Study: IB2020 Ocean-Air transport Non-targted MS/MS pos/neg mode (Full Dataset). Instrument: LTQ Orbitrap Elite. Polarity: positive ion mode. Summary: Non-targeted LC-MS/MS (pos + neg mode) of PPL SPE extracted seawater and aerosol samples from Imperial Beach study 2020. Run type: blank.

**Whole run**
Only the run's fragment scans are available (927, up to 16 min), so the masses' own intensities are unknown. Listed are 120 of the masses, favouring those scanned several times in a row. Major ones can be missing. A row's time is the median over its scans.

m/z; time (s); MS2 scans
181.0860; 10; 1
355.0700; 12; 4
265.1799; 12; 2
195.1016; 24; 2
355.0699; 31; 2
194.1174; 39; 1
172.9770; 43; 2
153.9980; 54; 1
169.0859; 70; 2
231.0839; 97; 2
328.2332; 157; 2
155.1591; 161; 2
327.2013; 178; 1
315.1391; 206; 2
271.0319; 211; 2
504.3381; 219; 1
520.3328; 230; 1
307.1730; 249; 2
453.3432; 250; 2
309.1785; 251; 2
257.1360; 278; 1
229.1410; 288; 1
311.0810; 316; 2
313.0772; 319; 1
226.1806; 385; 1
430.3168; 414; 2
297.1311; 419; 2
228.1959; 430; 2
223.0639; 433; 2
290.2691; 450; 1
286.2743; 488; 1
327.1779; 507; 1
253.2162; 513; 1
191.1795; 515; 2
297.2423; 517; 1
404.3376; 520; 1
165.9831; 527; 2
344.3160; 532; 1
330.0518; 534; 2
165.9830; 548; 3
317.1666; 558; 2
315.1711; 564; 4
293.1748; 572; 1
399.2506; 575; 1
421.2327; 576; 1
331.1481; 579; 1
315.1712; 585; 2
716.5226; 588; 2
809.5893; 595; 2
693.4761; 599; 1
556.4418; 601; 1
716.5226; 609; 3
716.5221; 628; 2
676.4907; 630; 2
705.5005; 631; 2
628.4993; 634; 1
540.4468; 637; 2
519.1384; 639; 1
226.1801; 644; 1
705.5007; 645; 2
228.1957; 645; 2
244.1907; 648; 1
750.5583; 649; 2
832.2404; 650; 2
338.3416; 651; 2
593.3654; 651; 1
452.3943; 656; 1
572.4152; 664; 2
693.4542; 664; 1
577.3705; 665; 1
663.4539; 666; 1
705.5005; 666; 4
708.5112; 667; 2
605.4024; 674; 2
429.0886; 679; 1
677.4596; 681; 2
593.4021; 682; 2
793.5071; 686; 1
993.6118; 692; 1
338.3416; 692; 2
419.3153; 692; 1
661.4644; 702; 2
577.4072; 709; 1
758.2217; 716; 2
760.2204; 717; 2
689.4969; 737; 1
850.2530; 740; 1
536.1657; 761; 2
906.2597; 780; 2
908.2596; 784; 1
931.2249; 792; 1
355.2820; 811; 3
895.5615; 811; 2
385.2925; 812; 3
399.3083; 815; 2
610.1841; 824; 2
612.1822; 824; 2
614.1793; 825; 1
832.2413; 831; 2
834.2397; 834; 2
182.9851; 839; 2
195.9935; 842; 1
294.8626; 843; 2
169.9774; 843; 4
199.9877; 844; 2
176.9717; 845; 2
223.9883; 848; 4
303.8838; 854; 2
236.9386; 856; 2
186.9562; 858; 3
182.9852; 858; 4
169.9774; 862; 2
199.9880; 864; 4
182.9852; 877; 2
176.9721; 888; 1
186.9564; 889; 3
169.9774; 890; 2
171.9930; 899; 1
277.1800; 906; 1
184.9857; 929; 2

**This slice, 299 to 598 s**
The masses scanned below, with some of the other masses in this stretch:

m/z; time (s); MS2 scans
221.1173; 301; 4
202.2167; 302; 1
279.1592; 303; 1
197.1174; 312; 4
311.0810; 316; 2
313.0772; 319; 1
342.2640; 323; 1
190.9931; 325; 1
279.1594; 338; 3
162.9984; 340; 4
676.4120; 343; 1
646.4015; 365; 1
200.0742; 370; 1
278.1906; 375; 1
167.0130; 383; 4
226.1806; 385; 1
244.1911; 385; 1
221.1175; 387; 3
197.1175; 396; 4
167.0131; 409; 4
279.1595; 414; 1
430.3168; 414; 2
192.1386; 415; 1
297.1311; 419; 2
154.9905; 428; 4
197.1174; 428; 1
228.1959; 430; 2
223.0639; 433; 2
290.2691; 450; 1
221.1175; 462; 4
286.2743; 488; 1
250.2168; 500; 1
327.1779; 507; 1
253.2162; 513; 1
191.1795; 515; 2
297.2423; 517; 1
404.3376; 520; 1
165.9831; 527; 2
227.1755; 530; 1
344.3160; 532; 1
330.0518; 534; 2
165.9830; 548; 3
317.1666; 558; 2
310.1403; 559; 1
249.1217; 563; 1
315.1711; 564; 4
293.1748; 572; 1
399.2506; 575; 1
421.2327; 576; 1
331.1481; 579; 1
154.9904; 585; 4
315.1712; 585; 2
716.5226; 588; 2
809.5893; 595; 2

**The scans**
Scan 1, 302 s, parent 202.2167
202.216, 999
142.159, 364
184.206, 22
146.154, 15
C12H28NO+; most likely C12H27NO as [M+H]+. No structure assigned.
Peaks:
  142.159 C9H20N+
  146.154 C8H20NO+
  184.206 C12H26N+
  202.216 C12H28NO+ (precursor)

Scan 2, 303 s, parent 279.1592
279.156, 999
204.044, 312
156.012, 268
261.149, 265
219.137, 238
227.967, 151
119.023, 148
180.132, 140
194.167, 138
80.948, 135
Tentative composition C16H23O4+.

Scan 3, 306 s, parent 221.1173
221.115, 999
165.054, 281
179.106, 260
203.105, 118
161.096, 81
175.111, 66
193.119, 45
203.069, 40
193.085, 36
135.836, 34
C13H17O3+; most likely C13H16O3 as [M+H]+. No structure assigned.
Peaks:
  161.096 C11H13O+
  165.054 C9H9O3+
  175.111 C12H15O+
  179.106 C11H15O2+
  193.085 C11H13O3+
  203.105 C13H15O2+
  221.115 C13H17O3+ (precursor)

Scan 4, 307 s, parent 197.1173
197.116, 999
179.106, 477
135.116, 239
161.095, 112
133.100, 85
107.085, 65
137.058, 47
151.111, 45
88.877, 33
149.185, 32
Likely Loliolide, CC1(C)CC(O)CC2(C)OC(=O)C=C12 (C11H16O3, [M+H]+). Class: Benzofurans.
Peaks:
  107.085 C8H11+
  133.100 C10H13+
  135.116 C10H15+
  137.058 C8H9O2+
  151.111 C10H15O+
  161.095 C11H13O+
  179.106 C11H15O2+
  197.116 C11H17O3+ (precursor)
Chance of each structure for C11H16O3 [M+H]+:
  Loliolide, CC1(C)CC(O)CC2(C)OC(=O)C=C12: 82%
  something else: 18%

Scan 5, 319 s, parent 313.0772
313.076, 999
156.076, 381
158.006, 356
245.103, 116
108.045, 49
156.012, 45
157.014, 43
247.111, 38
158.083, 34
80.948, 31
By mass alone: 156.076 C6H10N3O2+, 108.045 C6H6NO+.

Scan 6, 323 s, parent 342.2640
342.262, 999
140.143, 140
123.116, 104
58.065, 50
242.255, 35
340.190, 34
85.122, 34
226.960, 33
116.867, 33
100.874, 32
Tentative composition C19H36NO4+.

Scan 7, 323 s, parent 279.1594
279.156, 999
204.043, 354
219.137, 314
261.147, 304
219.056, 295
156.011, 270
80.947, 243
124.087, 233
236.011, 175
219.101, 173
Tentative composition C16H23O4+.

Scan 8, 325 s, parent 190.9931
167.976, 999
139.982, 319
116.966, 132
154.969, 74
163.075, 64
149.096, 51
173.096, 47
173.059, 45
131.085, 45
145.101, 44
Likely inorganic or metal-containing ion.

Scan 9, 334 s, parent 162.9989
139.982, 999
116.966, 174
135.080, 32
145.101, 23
Likely inorganic or metal-containing ion.

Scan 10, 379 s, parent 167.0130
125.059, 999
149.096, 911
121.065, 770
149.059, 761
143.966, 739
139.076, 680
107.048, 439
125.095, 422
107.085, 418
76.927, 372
Likely inorganic or metal-containing ion. A better scan would help confirm this.

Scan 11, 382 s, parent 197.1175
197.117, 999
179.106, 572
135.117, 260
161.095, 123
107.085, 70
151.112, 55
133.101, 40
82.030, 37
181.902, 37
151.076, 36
[M+H]+ of C11H16O3; a weak lead is Loliolide, CC1(C)CC(O)CC2(C)OC(=O)C=C12 or something close to it.
Peaks:
  107.085 C8H11+
  133.101 C10H13+
  135.117 C10H15+
  151.076 C9H11O2+
  151.112 C10H15O+
  161.095 C11H13O+
  179.106 C11H15O2+
  197.117 C11H17O3+ (precursor)
Chance of each structure for C11H16O3 [M+H]+:
  Loliolide, CC1(C)CC(O)CC2(C)OC(=O)C=C12: 29%
  1-hydroxy-8-methyl-4-oxatricyclo[4.3.1.13,8]undecan-5-one, CC12CC3CC(O)(CC(C1)C(=O)O3)C2: 5%
  4-hydroxy-4,8,8-trimethyl-9-oxabicyclo[4.2.1]non-1-en-3-one, CC1(C)CC2CC(C)(O)C(=O)C=C1O2: 3%
  something else: 63%

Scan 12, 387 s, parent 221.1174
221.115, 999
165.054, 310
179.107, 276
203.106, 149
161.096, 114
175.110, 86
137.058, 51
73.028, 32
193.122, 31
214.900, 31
C13H17O3+; most likely C13H16O3 as [M+H]+. No structure assigned.
Peaks:
  73.028 C3H5O2+
  137.058 C8H9O2+
  161.096 C11H13O+
  165.054 C9H9O3+
  175.110 C12H15O+
  179.107 C11H15O2+
  193.122 C12H17O2+
  203.106 C13H15O2+
  221.115 C13H17O3+ (precursor)
Chance of each structure for C13H16O3 [M+H]+:
  CC(=O)C=CC12OC1(C)C=CC(=O)C2(C)C: 15%
  7-tert-butyl-1-oxaspiro[4.5]deca-6,9-diene-2,8-dione, CC(C)(C)C1=CC2(C=CC1=O)CCC(=O)O2: 5%
  something else: 80%

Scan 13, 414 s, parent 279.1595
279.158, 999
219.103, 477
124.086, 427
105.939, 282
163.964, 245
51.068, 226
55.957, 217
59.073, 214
Tentative composition C16H23O4+. A better scan would help confirm this.

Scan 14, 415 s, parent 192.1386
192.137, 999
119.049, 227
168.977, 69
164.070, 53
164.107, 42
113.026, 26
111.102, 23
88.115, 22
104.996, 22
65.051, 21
Tentatively DEET, CCN(CC)C(=O)c1cccc(C)c1 (C12H17NO, [M+H]+). Class: Benzene and substituted derivatives.
Peaks:
  119.049 C8H7O+
  164.107 C10H14NO+
  192.137 C12H18NO+ (precursor)
Chance of each structure for C12H17NO [M+H]+:
  DEET, CCN(CC)C(=O)c1cccc(C)c1: 55%
  N,N-diethyl-4-methylbenzamide, CCN(CC)C(=O)c1ccc(C)cc1: 3%
  something else: 42%

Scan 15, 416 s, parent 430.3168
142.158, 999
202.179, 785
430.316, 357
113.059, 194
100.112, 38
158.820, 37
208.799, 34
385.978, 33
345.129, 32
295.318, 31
By mass alone: 142.158 C9H20N+, 113.059 C6H9O2+. Tentative formulas, best first: C23H44NO6+ 0.49.

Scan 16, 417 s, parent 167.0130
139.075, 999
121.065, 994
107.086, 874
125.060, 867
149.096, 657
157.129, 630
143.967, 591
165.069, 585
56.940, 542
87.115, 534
Likely inorganic or metal-containing ion. A better scan would help confirm this.

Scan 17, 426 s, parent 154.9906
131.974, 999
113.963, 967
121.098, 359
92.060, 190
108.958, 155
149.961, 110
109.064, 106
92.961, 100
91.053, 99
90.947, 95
Likely iron adduct ion: FeC4H7N2O+.

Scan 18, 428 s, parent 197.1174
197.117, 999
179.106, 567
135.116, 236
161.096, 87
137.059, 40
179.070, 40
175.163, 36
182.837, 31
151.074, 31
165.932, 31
Likely Loliolide, CC1(C)CC(O)CC2(C)OC(=O)C=C12 or a close isomer (C11H16O3, [M+H]+). Class: Benzofurans.
Peaks:
  135.116 C10H15+
  137.059 C8H9O2+
  151.074 C9H11O2+
  161.096 C11H13O+
  179.106 C11H15O2+
  197.117 C11H17O3+ (precursor)
Chance of each structure for C11H16O3 [M+H]+:
  Loliolide, CC1(C)CC(O)CC2(C)OC(=O)C=C12: 41%
  something else: 59%

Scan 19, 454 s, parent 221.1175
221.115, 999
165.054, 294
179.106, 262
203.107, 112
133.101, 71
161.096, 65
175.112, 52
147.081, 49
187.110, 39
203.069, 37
Tentative composition C13H17O3+. May be an in-source fragment.
Peaks:
  133.101 C10H13+
  147.081 C10H11O+
  161.096 C11H13O+
  165.054 C9H9O3+
  179.106 C11H15O2+
  221.115 C13H17O3+ (precursor)

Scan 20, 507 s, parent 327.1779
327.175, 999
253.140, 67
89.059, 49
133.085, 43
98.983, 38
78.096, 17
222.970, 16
Tentatively the lipid MG 12:1;O2 (C15H28O6, [M+Na]+). A better scan would help confirm this.
Peaks:
  89.059 C4H9O2+
  133.085 C6H13O3+
  253.140 C12H22NaO4+
  327.175 C15H28NaO6+ (precursor)

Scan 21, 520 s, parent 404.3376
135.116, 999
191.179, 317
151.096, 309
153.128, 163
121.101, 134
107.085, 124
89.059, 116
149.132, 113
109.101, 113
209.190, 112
Tentative formulas, best first: C22H46NO5+ 0.65. Top candidate: [M+NH4]+ of C22H42O5. If C22H46NO5+: assigned ions: 191.179 C14H23+, 153.128 C10H17O+, 151.096 C6H15O4+, 149.132 C11H17+, 135.116 C10H15+, 121.101 C9H13+, 109.101 C8H13+, 107.085 C8H11+.

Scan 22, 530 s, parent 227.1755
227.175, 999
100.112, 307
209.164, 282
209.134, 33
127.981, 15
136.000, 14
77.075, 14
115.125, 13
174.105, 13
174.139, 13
C12H23N2O2+; most likely C12H22N2O2 as [M+H]+. No structure assigned. A better scan would help confirm this.
Peaks:
  100.112 C6H14N+
  209.164 C12H21N2O+
  227.175 C12H23N2O2+ (precursor)
Chance of each structure for C12H22N2O2 [M+H]+:
  1,8-diazacyclotetradeca-7,14-diene-7,14-diol, OC1=NCCCCCC(O)=NCCCCC1: 38%
  1,8-diazacyclotetradecane-2,7-dione, O=C1CCCCC(=O)NCCCCCCN1: 10%
  6-(3,4,5,6-tetrahydro-2H-azepin-7-ylamino)hexanoic acid, O=C(O)CCCCCNC1=NCCCCC1: 5%
  something else: 47%

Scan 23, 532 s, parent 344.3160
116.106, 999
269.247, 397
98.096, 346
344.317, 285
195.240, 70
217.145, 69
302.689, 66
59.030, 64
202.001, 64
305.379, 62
[M+H]+ of C20H41NO3; a weak lead is N,N-bis(2-hydroxyethyl)hexadecanamide, CCCCCCCCCCCCCCCC(=O)N(CCO)CCO or something close to it. Class: Fatty Acyls. A better scan would help confirm this.
Peaks:
  98.096 C6H12N+
  116.106 C6H14NO+
  269.247 C17H33O2+
  344.317 C20H42NO3+ (precursor)

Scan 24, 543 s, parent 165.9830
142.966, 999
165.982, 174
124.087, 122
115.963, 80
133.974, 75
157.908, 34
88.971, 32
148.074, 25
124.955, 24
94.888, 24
Likely inorganic or metal-containing ion.

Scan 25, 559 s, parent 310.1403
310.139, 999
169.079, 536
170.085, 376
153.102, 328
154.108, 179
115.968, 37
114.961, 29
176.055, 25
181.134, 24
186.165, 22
By mass alone: 154.108 C6H12N5+, 153.102 C8H13N2O+.

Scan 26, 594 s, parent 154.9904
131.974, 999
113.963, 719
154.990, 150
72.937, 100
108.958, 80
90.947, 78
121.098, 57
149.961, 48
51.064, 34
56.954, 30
Likely inorganic or metal-containing ion.

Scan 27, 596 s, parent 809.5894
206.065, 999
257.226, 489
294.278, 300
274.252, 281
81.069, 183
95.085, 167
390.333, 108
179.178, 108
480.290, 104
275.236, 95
By mass alone: 95.085 C7H11+, 81.069 C6H9+.

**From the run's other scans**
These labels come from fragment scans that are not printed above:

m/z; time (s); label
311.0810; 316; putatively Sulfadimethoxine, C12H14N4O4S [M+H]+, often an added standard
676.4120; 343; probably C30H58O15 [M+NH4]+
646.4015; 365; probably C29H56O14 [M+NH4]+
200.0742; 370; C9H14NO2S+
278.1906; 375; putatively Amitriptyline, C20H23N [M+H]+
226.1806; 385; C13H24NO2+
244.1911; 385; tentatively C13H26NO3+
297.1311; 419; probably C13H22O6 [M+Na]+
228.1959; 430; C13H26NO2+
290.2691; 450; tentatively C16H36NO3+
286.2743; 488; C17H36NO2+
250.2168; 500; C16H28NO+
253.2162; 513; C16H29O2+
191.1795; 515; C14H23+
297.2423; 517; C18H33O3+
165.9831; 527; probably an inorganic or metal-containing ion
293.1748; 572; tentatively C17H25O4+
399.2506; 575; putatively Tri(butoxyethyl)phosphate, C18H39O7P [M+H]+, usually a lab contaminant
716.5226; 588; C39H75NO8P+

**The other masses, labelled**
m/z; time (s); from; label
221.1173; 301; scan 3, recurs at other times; probably C13H16O3 [M+H]+ (perhaps background, or a peak's tail)
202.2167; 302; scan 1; probably C12H27NO [M+H]+
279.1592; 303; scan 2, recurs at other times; tentatively C16H23O4+ (perhaps background, or a peak's tail)
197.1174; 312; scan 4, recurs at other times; likely Loliolide, C11H16O3 [M+H]+ (perhaps background, or a peak's tail)
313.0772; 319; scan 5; not assigned
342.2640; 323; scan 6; tentatively C19H36NO4+
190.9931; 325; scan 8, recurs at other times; probably an inorganic or metal-containing ion (perhaps background, or a peak's tail)
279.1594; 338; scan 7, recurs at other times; tentatively C16H23O4+ (perhaps background, or a peak's tail)
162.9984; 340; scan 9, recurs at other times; probably an inorganic or metal-containing ion (perhaps background, or a peak's tail)
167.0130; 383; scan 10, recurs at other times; probably an inorganic or metal-containing ion (perhaps background, or a peak's tail)
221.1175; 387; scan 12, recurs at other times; probably C13H16O3 [M+H]+ (perhaps background, or a peak's tail)
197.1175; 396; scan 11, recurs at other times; tentatively Loliolide or an isomer, C11H16O3 [M+H]+ (perhaps background, or a peak's tail)
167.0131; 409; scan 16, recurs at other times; probably an inorganic or metal-containing ion (perhaps background, or a peak's tail)
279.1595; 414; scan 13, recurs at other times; tentatively C16H23O4+ (perhaps background, or a peak's tail)
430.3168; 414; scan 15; not assigned
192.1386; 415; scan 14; tentatively DEET, C12H17NO [M+H]+
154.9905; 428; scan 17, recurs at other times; probably an iron adduct ion (perhaps background, or a peak's tail)
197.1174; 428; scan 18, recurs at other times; likely Loliolide or an isomer, C11H16O3 [M+H]+ (perhaps background, or a peak's tail)
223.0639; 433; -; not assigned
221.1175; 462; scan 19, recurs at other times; tentatively C13H17O3+ (perhaps background, or a peak's tail)
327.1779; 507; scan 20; tentatively MG 12:1;O2, C15H28O6 [M+Na]+
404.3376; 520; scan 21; not assigned
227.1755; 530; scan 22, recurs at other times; probably C12H22N2O2 [M+H]+ (perhaps background, or a peak's tail)
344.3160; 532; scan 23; tentatively N,N-bis(2-hydroxyethyl)hexadecanamide or an isomer, C20H41NO3 [M+H]+, usually a lab contaminant
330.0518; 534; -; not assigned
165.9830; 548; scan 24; probably an inorganic or metal-containing ion
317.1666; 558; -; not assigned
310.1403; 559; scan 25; not assigned
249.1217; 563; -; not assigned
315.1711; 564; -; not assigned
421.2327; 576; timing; probably [M+Na]+ of the molecule that gives 399.2506 (putatively Tri(butoxyethyl)phosphate), usually a lab contaminant
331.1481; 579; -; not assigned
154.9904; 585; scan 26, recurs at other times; probably an inorganic or metal-containing ion (perhaps background, or a peak's tail)
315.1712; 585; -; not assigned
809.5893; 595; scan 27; not assigned

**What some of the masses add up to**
- At 575 s, 2 masses probably come from one molecule, putatively Tri(butoxyethyl)phosphate (C18H39O7P), usually a lab contaminant: 399.2506 [M+H]+ and 421.2327 [M+Na]+.